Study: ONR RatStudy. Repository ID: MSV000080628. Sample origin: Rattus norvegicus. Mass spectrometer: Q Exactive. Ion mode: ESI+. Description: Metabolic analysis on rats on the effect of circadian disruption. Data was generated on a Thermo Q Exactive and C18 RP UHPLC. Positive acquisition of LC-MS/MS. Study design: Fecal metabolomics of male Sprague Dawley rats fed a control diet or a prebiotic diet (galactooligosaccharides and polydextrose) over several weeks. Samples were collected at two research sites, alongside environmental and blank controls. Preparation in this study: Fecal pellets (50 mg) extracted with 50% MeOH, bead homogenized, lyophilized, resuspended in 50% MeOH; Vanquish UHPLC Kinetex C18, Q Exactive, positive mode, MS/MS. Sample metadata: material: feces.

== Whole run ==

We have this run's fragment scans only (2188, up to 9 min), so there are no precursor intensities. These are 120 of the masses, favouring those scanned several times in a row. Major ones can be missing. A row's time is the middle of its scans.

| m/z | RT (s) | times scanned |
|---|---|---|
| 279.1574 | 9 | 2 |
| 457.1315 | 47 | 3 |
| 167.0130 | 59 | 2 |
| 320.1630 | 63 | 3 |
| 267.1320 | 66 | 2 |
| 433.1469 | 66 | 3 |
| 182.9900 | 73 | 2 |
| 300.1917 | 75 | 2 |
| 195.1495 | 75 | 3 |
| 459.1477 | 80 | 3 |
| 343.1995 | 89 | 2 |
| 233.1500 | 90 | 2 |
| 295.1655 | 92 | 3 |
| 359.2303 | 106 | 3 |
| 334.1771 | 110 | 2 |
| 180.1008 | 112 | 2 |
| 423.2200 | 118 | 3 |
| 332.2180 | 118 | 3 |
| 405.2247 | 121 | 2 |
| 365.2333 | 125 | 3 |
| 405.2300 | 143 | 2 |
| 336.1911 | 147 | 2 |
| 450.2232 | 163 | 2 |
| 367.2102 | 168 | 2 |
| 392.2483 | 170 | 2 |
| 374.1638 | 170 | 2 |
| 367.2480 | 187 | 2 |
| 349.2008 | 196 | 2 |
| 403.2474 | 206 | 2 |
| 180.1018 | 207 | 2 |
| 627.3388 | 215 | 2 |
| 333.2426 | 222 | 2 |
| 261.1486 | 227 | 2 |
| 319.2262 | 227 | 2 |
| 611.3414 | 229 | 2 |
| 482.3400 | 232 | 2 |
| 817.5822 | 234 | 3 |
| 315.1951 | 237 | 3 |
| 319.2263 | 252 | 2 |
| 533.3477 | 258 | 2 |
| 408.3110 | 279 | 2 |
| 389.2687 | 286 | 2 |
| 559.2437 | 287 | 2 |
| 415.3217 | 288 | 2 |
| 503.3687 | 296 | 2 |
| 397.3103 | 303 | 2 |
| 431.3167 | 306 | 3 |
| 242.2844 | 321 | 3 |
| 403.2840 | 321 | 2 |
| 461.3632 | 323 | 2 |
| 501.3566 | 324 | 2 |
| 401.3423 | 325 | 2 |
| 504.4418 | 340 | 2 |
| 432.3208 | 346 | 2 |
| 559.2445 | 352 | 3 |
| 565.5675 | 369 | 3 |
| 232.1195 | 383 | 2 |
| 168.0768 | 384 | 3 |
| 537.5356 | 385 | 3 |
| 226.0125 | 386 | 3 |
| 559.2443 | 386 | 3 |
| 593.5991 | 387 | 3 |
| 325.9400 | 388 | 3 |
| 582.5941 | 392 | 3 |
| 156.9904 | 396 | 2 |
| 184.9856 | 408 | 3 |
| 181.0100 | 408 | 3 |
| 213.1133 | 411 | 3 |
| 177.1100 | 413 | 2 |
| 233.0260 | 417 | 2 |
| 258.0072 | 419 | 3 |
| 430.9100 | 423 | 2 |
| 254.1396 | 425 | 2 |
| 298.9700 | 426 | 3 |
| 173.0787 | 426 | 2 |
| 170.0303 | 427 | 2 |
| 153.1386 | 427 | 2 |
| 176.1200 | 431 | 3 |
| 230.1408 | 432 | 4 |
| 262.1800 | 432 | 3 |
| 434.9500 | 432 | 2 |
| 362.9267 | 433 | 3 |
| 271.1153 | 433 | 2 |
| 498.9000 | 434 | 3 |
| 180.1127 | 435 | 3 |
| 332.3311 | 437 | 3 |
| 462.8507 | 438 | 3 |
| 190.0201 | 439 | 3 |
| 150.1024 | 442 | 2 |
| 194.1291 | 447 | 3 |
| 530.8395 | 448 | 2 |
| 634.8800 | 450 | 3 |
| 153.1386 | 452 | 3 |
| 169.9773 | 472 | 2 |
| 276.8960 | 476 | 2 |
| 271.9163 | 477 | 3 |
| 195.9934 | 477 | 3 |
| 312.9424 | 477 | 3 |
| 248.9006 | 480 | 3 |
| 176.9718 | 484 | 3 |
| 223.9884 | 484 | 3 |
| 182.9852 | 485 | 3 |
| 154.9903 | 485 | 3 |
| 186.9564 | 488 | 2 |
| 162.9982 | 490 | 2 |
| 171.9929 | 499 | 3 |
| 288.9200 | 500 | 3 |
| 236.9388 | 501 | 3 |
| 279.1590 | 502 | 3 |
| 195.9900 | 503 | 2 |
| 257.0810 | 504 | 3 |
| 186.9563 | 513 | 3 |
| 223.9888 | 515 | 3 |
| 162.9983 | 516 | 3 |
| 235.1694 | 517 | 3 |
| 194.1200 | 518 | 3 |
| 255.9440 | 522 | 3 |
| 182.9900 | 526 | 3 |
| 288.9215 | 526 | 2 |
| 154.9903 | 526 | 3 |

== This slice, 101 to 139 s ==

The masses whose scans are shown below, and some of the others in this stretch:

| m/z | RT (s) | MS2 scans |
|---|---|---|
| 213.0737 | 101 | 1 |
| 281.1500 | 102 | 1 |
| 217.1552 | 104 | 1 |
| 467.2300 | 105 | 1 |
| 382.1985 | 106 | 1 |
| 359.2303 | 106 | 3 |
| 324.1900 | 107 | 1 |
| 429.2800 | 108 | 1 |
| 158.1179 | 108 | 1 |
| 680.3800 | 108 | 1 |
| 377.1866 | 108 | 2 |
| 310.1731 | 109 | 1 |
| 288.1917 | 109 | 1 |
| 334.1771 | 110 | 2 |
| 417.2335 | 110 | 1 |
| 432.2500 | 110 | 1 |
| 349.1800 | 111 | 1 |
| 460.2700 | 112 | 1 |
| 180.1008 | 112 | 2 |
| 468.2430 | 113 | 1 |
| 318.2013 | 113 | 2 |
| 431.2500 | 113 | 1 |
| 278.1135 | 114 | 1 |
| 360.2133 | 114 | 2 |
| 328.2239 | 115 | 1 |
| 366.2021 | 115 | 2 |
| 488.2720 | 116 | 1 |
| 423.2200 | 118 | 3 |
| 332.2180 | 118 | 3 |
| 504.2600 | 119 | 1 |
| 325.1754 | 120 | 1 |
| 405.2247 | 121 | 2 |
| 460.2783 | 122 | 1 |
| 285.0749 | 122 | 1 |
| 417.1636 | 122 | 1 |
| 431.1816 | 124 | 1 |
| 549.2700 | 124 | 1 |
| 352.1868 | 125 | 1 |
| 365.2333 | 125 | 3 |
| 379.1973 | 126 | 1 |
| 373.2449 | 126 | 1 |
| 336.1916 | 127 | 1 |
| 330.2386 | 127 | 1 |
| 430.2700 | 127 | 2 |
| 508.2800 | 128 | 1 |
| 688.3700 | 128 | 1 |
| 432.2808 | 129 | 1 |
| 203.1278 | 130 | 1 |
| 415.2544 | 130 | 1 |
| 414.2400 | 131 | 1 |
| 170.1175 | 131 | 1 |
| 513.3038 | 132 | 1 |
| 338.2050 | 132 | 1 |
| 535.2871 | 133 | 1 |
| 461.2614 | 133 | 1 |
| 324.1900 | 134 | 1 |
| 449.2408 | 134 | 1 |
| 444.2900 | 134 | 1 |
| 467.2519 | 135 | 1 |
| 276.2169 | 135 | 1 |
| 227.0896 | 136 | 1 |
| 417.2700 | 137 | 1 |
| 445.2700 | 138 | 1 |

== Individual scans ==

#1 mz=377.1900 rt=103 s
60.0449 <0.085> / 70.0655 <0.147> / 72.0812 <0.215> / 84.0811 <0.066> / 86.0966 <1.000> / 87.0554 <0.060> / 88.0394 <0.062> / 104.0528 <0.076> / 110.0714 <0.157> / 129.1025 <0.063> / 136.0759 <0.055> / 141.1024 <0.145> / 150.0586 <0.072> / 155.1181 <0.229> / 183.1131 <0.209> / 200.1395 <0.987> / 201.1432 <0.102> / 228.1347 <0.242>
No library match. No formula scored well. Low-mass fragments fit 155.1181 C8H15N2O+, 86.0966 C5H12N+, 72.0812 C4H10N+, 70.0655 C4H8N+, 60.0449 C2H6NO+. Often a marker: 86.0966 (leucine or isoleucine immonium); isomers are possible.

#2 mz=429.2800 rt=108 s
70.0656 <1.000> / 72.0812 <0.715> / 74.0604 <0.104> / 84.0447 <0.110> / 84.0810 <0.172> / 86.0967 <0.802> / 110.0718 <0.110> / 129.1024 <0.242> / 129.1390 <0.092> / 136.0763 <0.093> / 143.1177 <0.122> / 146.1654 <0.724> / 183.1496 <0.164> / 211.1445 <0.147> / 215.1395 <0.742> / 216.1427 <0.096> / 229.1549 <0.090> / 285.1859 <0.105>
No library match. No formula scored well. Low-mass fragments fit 146.1654 C7H20N3+, 86.0967 C5H12N+, 84.0810 C5H10N+, 72.0812 C4H10N+, 70.0656 C4H8N+. Often a marker: 86.0967 (leucine or isoleucine immonium), 84.0810 (lysine or pipecolate immonium), 70.0656 (proline immonium); isomers are possible.

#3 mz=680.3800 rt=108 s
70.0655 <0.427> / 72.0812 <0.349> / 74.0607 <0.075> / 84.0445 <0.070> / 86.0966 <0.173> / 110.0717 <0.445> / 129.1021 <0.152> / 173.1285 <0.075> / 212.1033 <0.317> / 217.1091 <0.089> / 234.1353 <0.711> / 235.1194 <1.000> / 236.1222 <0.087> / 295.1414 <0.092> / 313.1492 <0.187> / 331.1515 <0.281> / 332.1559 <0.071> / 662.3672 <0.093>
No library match. No formula scored well. Low-mass fragments fit 86.0966 C5H12N+, 84.0445 C4H6NO+, 74.0607 C3H8NO+, 72.0812 C4H10N+, 70.0655 C4H8N+. Often a marker: 86.0966 (leucine or isoleucine immonium), 70.0655 (proline immonium); isomers are possible.

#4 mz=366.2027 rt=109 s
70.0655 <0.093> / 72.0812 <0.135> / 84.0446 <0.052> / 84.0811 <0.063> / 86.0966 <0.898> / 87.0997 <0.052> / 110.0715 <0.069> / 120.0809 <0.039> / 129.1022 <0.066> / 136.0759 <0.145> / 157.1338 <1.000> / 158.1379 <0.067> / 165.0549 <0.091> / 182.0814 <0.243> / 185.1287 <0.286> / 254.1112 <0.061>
Assigned ions: 157.1338 C8H17N2O+, 86.0966 C5H12N+. Ion C18H28N3O5+, likely [M+H]+ of C18H27N3O5; structure open. Class: Polypeptides.
Structure candidates for C18H27N3O5 [M+H]+, most likely first:
- Ile-Ala-Tyr, CCC(C)C(N)C(=O)NC(C)C(=O)NC(Cc1ccc(O)cc1)C(=O)O (17%)
- Ala-Ile-Tyr, CCC(C)C(NC(=O)C(C)N)C(=O)NC(Cc1ccc(O)cc1)C(=O)O (10%)
- Leu-Ala-Tyr, CC(C)CC(N)C(=O)NC(C)C(=O)NC(Cc1ccc(O)cc1)C(=O)O (6%)
- not listed (67%)

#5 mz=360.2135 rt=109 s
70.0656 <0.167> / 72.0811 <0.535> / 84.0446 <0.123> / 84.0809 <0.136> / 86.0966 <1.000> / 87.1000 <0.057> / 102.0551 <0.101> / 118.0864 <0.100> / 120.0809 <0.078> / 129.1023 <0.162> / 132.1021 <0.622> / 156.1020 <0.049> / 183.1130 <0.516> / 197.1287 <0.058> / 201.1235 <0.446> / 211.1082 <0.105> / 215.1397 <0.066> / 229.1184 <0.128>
Fragment formulas: 132.1021 C6H14NO2+, 86.0966 C5H12N+, 72.0811 C4H10N+. Tentatively Glu-Val-Ile, CCC(C)C(NC(=O)C(NC(=O)C(N)CCC(=O)O)C(C)C)C(=O)O or a related isomer (C16H29N3O6, [M+H]+).
Structure candidates for C16H29N3O6 [M+H]+, most likely first:
- Glu-Val-Ile, CCC(C)C(NC(=O)C(NC(=O)C(N)CCC(=O)O)C(C)C)C(=O)O (25%)
- Glu-Val-Leu, CC(C)CC(NC(=O)C(NC(=O)C(N)CCC(=O)O)C(C)C)C(=O)O (13%)
- not listed (62%)

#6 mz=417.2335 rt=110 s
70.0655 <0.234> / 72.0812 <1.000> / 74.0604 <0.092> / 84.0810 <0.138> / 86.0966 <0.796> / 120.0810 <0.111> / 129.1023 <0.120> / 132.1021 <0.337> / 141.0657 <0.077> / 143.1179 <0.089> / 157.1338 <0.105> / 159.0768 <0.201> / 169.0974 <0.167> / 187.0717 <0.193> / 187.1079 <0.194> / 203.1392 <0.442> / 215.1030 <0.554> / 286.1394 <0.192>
Ion C18H33N4O7+, likely [M+H]+ of C18H32N4O7; structure open.
Structure candidates for C18H32N4O7 [M+H]+, most likely first:
- CCC(C)C(NC(=O)C(C)NC(=O)C(CC(=O)O)NC(=O)C(N)C(C)C)C(=O)O (in silico) (6%)
- CC(C)CC(NC(=O)C(C)NC(=O)C(CC(=O)O)NC(=O)C(N)C(C)C)C(=O)O (in silico) (6%)
- not listed (88%)

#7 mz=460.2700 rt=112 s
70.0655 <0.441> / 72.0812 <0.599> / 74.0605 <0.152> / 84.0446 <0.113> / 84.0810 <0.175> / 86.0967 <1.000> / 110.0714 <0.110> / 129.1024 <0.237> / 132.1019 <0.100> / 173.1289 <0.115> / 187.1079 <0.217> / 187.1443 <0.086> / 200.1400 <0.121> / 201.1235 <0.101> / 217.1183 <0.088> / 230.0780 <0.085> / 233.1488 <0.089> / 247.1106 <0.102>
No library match. No formula scored well. Low-mass fragments fit 86.0967 C5H12N+, 84.0810 C5H10N+, 74.0605 C3H8NO+, 72.0812 C4H10N+, 70.0655 C4H8N+. Often a marker: 86.0967 (leucine or isoleucine immonium), 84.0810 (lysine or pipecolate immonium), 70.0655 (proline immonium); isomers are possible.

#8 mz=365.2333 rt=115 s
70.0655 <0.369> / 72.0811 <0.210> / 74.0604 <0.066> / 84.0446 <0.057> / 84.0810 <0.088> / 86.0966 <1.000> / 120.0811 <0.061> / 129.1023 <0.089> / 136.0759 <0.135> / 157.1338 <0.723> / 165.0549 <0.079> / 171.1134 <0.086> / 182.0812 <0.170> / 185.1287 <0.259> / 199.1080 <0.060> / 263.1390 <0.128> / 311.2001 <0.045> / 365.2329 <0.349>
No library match. No formula scored well. Low-mass fragments fit 157.1338 C8H17N2O+, 86.0966 C5H12N+, 84.0810 C5H10N+, 72.0811 C4H10N+, 70.0655 C4H8N+. Often a marker: 86.0966 (leucine or isoleucine immonium), 70.0655 (proline immonium); isomers are possible.

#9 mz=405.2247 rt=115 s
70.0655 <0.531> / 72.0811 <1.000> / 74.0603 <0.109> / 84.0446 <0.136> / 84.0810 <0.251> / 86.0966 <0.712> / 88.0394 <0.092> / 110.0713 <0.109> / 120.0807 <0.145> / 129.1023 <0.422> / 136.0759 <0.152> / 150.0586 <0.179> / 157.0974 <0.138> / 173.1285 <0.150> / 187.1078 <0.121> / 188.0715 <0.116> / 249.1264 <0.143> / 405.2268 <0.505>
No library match. Ranked ion formulas (unconfirmed): C19H29N6O4+ 0.31. Low-mass fragments fit 136.0759 C8H10NO+, 86.0966 C5H12N+, 84.0810 C5H10N+, 72.0811 C4H10N+, 70.0655 C4H8N+. Often a marker: 136.0759 (tyrosine immonium), 86.0966 (leucine or isoleucine immonium), 84.0810 (lysine or pipecolate immonium); isomers are possible.

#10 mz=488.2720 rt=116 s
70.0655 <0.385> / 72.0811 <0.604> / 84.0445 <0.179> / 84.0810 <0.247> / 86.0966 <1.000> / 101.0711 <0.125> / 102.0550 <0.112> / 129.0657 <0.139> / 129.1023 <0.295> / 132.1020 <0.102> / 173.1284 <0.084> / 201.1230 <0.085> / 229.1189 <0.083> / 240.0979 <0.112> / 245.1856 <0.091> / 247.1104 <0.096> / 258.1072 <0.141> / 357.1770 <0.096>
Assigned ions: 129.1023 C6H13N2O+, 86.0966 C5H12N+, 84.0810 C5H10N+, 84.0445 C4H6NO+, 72.0811 C4H10N+, 70.0655 C4H8N+. Ion C21H38N5O8+, likely [M+H]+ of C21H37N5O8; structure open.

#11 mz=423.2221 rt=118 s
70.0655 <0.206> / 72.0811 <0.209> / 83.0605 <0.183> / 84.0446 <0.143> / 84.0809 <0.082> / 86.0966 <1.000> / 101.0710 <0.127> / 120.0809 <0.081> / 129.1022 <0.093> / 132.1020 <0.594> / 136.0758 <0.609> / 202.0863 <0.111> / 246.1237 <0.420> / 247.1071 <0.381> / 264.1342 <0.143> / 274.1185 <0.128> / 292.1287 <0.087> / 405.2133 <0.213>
Ion C20H31N4O6+, likely [M+H]+ of C20H30N4O6; structure open.
Structure candidates for C20H30N4O6 [M+H]+, most likely first:
- Gln-Tyr-Leu, CC(C)CC(NC(=O)C(Cc1ccc(O)cc1)NC(=O)C(N)CCC(N)=O)C(=O)O (17%)
- Gln-Tyr-Ile, CCC(C)C(NC(=O)C(Cc1ccc(O)cc1)NC(=O)C(N)CCC(N)=O)C(=O)O (14%)
- not listed (69%)

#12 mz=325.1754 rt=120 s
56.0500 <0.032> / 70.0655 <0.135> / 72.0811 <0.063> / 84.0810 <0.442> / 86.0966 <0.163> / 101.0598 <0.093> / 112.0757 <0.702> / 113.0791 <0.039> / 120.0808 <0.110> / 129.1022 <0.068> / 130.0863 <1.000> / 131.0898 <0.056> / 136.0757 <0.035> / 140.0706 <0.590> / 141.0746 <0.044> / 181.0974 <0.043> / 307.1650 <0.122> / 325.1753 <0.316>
Best ion formula, uncertain: C16H25N2O5+.

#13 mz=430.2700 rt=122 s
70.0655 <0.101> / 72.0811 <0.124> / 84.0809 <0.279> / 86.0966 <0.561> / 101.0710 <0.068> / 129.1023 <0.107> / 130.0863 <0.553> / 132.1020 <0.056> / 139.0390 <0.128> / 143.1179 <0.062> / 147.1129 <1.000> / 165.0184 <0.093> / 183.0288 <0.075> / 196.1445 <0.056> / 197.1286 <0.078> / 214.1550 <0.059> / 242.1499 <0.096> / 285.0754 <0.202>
Best ion formula, uncertain: C24H36N3O4+.

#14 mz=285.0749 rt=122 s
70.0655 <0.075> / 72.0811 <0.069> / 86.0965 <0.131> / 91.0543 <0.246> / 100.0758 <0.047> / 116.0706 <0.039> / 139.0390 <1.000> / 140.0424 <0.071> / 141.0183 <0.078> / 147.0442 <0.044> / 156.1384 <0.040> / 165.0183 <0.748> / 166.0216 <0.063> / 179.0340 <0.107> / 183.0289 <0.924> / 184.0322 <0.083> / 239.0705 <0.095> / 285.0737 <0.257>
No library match. Ranked ion formulas (unconfirmed): C11H14ClN4O3+ 0.24. Low-mass fragments fit 91.0543 C7H7+, 86.0965 C5H12N+, 72.0811 C4H10N+, 70.0655 C4H8N+. Often a marker: 91.0543 (benzyl or tropylium); isomers are possible.

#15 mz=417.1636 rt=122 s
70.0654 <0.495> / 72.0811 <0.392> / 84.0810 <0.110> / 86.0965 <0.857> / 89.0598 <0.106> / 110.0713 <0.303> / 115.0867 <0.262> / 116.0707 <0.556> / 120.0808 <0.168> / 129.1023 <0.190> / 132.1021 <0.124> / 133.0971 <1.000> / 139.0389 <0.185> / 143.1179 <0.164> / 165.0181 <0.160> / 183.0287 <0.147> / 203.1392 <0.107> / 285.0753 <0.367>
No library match. No formula scored well. Low-mass fragments fit 133.0971 C5H13N2O2+, 116.0707 C5H10NO2+, 86.0965 C5H12N+, 72.0811 C4H10N+, 70.0654 C4H8N+. Often a marker: 86.0965 (leucine or isoleucine immonium), 70.0654 (proline immonium); isomers are possible.

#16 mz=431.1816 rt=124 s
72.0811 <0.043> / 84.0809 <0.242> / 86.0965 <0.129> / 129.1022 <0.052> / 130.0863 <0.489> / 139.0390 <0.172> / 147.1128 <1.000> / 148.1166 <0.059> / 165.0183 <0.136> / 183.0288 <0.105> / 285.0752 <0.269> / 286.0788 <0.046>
Ion C22H27N2O7+, likely [M+H]+ of C22H26N2O7; structure open.

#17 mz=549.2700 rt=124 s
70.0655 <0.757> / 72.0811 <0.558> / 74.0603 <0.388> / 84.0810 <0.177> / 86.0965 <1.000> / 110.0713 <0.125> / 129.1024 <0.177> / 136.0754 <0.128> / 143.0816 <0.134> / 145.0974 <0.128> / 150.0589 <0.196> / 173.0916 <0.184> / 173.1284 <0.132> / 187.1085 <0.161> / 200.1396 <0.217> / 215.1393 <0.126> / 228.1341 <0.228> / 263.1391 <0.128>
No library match. No formula scored well. Low-mass fragments fit 173.0916 C7H13N2O3+, 86.0965 C5H12N+, 74.0603 C3H8NO+, 72.0811 C4H10N+, 70.0655 C4H8N+. Often a marker: 86.0965 (leucine or isoleucine immonium), 70.0655 (proline immonium); isomers are possible.

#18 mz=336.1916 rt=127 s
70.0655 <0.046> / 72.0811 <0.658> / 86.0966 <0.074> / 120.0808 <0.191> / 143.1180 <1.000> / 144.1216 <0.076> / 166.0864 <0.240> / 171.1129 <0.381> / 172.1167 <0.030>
Tentatively Ala-Val-Phe, CC(N)C(=O)NC(C(=O)NC(Cc1ccccc1)C(=O)O)C(C)C or a related isomer (C17H25N3O4, [M+H]+).
Structure candidates for C17H25N3O4 [M+H]+, most likely first:
- Ala-Val-Phe, CC(N)C(=O)NC(C(=O)NC(Cc1ccccc1)C(=O)O)C(C)C (25%)
- Val-Ala-Phe, CC(NC(=O)C(N)C(C)C)C(=O)NC(Cc1ccccc1)C(=O)O (7%)
- not listed (68%)

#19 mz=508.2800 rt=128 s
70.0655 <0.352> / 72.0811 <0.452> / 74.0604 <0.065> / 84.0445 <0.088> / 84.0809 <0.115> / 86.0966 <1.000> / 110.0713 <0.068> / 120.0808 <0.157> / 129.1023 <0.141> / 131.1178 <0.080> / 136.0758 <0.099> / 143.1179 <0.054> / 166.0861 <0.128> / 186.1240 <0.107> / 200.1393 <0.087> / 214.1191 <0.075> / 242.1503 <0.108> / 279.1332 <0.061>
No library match. Ranked ion formulas (unconfirmed): C29H38N3O5+ 0.12. Low-mass fragments fit 120.0808 C8H10N+, 86.0966 C5H12N+, 84.0809 C5H10N+, 72.0811 C4H10N+, 70.0655 C4H8N+. Often a marker: 120.0808 (phenylalanine immonium), 86.0966 (leucine or isoleucine immonium), 70.0655 (proline immonium); isomers are possible.

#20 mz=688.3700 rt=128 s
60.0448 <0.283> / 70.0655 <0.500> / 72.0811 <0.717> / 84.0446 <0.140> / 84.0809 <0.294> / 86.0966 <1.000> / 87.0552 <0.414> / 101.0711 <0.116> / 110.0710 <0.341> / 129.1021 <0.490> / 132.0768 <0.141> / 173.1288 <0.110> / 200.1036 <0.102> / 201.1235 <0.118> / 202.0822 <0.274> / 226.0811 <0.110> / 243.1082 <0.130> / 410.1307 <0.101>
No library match. No formula scored well. Low-mass fragments fit 110.0710 C5H8N3+, 87.0552 C3H7N2O+, 86.0966 C5H12N+, 72.0811 C4H10N+, 70.0655 C4H8N+. Often a marker: 110.0710 (histidine immonium), 86.0966 (leucine or isoleucine immonium), 70.0655 (proline immonium); isomers are possible.

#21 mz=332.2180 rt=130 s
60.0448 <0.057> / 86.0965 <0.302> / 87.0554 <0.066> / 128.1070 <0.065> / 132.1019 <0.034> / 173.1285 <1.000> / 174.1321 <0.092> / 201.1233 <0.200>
Fragments: 173.1285 C8H17N2O2+, 86.0965 C5H12N+. Ion C15H30N3O5+, likely [M+H]+ of C15H29N3O5; structure open.
Structure candidates for C15H29N3O5 [M+H]+, most likely first:
- Ser-Ile-Ile, CCC(C)C(NC(=O)C(NC(=O)C(N)CO)C(C)CC)C(=O)O (16%)
- Ser-Ile-Leu, CCC(C)C(NC(=O)C(N)CO)C(=O)NC(CC(C)C)C(=O)O (10%)
- Ser-Leu-Leu, CC(C)CC(NC(=O)C(CC(C)C)NC(=O)C(N)CO)C(=O)O (4%)
- Ser-Leu-Ile, CCC(C)C(NC(=O)C(CC(C)C)NC(=O)C(N)CO)C(=O)O (4%)
- not listed (66%)

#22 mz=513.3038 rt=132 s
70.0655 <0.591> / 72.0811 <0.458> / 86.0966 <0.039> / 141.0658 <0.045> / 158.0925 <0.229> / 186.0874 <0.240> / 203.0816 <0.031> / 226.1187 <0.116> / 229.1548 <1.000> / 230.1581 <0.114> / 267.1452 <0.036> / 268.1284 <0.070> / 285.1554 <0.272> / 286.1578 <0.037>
Assigned product ions: 285.1554 C12H21N4O4+, 229.1548 C11H21N2O3+, 72.0811 C4H10N+, 70.0655 C4H8N+. Ion C23H41N6O7+, likely [M+H]+ of C23H40N6O7; structure open.
Structure candidates for C23H40N6O7 [M+H]+, most likely first:
- CCC(C)C(NC(=O)C1CCCN1C(=O)C(NC(=O)C(C)NC(=O)C(N)CC(N)=O)C(C)C)C(=O)O (in silico) (10%)
- CC(C)CC(NC(=O)C1CCCN1C(=O)C(NC(=O)C(C)NC(=O)C(N)CC(N)=O)C(C)C)C(=O)O (in silico) (4%)
- not listed (86%)

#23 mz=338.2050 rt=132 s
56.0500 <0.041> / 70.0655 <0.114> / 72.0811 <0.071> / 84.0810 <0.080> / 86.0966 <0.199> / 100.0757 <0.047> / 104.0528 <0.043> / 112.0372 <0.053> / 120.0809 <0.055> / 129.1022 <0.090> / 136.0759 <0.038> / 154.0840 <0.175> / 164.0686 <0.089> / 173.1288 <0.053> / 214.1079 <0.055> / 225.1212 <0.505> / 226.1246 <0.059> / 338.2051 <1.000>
Ion C15H29N3NaO4+, likely [M+Na]+ of C15H29N3O4; structure open.

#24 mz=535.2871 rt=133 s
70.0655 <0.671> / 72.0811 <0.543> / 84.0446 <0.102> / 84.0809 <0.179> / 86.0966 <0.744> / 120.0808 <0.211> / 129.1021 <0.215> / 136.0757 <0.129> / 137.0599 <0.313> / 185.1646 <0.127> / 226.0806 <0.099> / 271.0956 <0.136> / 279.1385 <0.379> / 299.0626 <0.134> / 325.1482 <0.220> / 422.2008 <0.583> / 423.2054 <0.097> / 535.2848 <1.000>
Comes out with scan 22, and the two masses fit one molecule, C23H40N6O7, as [M+H]+ there and [M+Na]+ here. That would make the ion C23H40N6NaO7+.

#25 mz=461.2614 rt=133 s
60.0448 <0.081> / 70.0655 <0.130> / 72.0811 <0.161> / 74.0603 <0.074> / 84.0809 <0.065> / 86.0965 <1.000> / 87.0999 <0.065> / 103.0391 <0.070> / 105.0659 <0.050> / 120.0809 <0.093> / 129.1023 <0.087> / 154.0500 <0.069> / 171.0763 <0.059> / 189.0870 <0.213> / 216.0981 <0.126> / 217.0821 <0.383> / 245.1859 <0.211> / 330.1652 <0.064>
Ion C20H37N4O8+, likely [M+H]+ of C20H36N4O8; structure open. Class: Polypeptides.

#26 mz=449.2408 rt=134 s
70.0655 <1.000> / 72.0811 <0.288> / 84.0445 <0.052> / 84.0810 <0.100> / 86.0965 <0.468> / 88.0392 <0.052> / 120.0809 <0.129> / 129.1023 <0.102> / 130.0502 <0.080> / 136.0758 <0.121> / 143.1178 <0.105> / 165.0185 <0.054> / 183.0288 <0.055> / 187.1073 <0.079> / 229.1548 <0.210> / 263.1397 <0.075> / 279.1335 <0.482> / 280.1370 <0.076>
Fragments: 279.1335 C14H19N2O4+, 70.0655 C4H8N+. Ion C22H33N4O6+, likely [M+H]+ of C22H32N4O6; structure open.
Structure candidates for C22H32N4O6 [M+H]+, most likely first:
- CCC(C)C(NC(=O)CN)C(=O)N1CCCC1C(=O)NC(Cc1ccc(O)cc1)C(=O)O (in silico) (9%)
- CC(C)CC(NC(=O)CN)C(=O)N1CCCC1C(=O)NC(Cc1ccc(O)cc1)C(=O)O (in silico) (3%)
- not listed (88%)

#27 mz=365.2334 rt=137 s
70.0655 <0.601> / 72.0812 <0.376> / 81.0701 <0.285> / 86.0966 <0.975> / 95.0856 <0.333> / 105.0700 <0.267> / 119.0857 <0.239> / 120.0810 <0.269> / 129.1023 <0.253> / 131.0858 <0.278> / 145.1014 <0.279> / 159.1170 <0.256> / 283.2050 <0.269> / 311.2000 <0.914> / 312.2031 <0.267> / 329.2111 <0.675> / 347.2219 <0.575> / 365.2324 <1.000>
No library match. No formula scored well. Neutral losses: H2O to 347.2219, 2 H2O to 329.2111. Low-mass fragments fit 95.0856 C7H11+, 86.0966 C5H12N+, 81.0701 C6H9+, 72.0812 C4H10N+, 70.0655 C4H8N+. Often a marker: 86.0966 (leucine or isoleucine immonium), 70.0655 (proline immonium); isomers are possible.

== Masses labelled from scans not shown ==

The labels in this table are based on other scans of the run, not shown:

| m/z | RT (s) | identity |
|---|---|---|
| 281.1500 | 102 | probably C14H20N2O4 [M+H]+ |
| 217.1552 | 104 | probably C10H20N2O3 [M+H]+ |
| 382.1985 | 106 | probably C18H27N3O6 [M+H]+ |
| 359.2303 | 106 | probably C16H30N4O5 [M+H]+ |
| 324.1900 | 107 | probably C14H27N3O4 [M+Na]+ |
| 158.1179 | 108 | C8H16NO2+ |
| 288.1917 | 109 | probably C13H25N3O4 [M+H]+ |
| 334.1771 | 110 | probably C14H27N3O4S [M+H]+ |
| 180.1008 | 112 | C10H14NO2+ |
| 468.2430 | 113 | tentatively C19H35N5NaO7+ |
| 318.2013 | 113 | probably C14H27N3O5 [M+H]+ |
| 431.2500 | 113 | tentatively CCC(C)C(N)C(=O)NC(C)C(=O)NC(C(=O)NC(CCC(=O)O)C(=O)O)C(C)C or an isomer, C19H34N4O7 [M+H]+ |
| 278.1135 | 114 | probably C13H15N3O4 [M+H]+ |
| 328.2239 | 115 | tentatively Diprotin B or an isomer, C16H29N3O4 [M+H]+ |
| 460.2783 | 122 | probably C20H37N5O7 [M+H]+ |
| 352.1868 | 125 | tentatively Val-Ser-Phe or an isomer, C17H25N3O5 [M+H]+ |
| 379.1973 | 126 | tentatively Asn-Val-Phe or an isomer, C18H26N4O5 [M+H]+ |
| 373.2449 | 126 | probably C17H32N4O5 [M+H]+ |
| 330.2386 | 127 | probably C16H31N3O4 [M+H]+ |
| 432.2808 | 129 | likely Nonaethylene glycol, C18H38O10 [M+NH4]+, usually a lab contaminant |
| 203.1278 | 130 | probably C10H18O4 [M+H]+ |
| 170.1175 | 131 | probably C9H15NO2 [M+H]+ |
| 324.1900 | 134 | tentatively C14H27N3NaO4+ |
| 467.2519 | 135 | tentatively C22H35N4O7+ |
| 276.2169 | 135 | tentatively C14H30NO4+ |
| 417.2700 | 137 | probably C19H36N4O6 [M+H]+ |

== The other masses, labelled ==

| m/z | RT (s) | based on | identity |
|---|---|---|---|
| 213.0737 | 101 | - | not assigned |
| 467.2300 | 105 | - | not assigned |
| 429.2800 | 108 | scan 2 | not assigned |
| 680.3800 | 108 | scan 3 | not assigned |
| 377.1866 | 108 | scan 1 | not assigned |
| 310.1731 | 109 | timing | probably [M+Na]+ of the molecule that gives 288.1917 (C13H25N3O4) |
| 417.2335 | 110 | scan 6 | probably C18H32N4O7 [M+H]+ |
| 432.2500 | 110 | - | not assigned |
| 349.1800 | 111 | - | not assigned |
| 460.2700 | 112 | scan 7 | not assigned |
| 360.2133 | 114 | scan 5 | tentatively Glu-Val-Ile or an isomer, C16H29N3O6 [M+H]+ |
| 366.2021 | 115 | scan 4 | probably C18H27N3O5 [M+H]+ |
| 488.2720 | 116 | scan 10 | probably C21H37N5O8 [M+H]+ |
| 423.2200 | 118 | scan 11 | probably C20H30N4O6 [M+H]+ |
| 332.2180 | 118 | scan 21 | probably C15H29N3O5 [M+H]+ |
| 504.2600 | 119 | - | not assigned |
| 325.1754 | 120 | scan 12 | tentatively C16H25N2O5+ |
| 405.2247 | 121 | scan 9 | not assigned |
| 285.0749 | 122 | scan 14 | not assigned |
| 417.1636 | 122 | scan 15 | not assigned |
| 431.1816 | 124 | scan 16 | probably C22H26N2O7 [M+H]+ |
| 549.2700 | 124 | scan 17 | not assigned |
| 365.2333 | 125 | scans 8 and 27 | not assigned |
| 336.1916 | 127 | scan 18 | tentatively Ala-Val-Phe or an isomer, C17H25N3O4 [M+H]+ |
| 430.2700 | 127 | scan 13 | tentatively C24H36N3O4+ |
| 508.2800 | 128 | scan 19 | not assigned |
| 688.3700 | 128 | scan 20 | not assigned |
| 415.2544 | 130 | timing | probably [M+H]+ of the molecule that gives 432.2808 (likely Nonaethylene glycol), usually a lab contaminant |
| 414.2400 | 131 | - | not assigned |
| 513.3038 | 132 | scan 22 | probably C23H40N6O7 [M+H]+ |
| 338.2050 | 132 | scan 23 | probably C15H29N3O4 [M+Na]+ |
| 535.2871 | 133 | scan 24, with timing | probably [M+Na]+ of the molecule that gives 513.3038 (C23H40N6O7) |
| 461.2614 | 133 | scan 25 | probably C20H36N4O8 [M+H]+ |
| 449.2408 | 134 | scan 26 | probably C22H32N4O6 [M+H]+ |
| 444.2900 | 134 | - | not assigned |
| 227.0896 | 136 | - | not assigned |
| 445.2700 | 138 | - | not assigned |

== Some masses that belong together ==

- At 109 s, 2 masses probably come from one molecule, C13H25N3O4: 288.1917 [M+H]+ and 310.1731 [M+Na]+.
- At 129 s, 2 masses probably come from one molecule, likely Nonaethylene glycol (C18H38O10), usually a lab contaminant: 432.2808 [M+NH4]+ and 415.2544 [M+H]+.
- At 132 s, 2 masses probably come from one molecule, C23H40N6O7: 513.3038 [M+H]+ and 535.2871 [M+Na]+.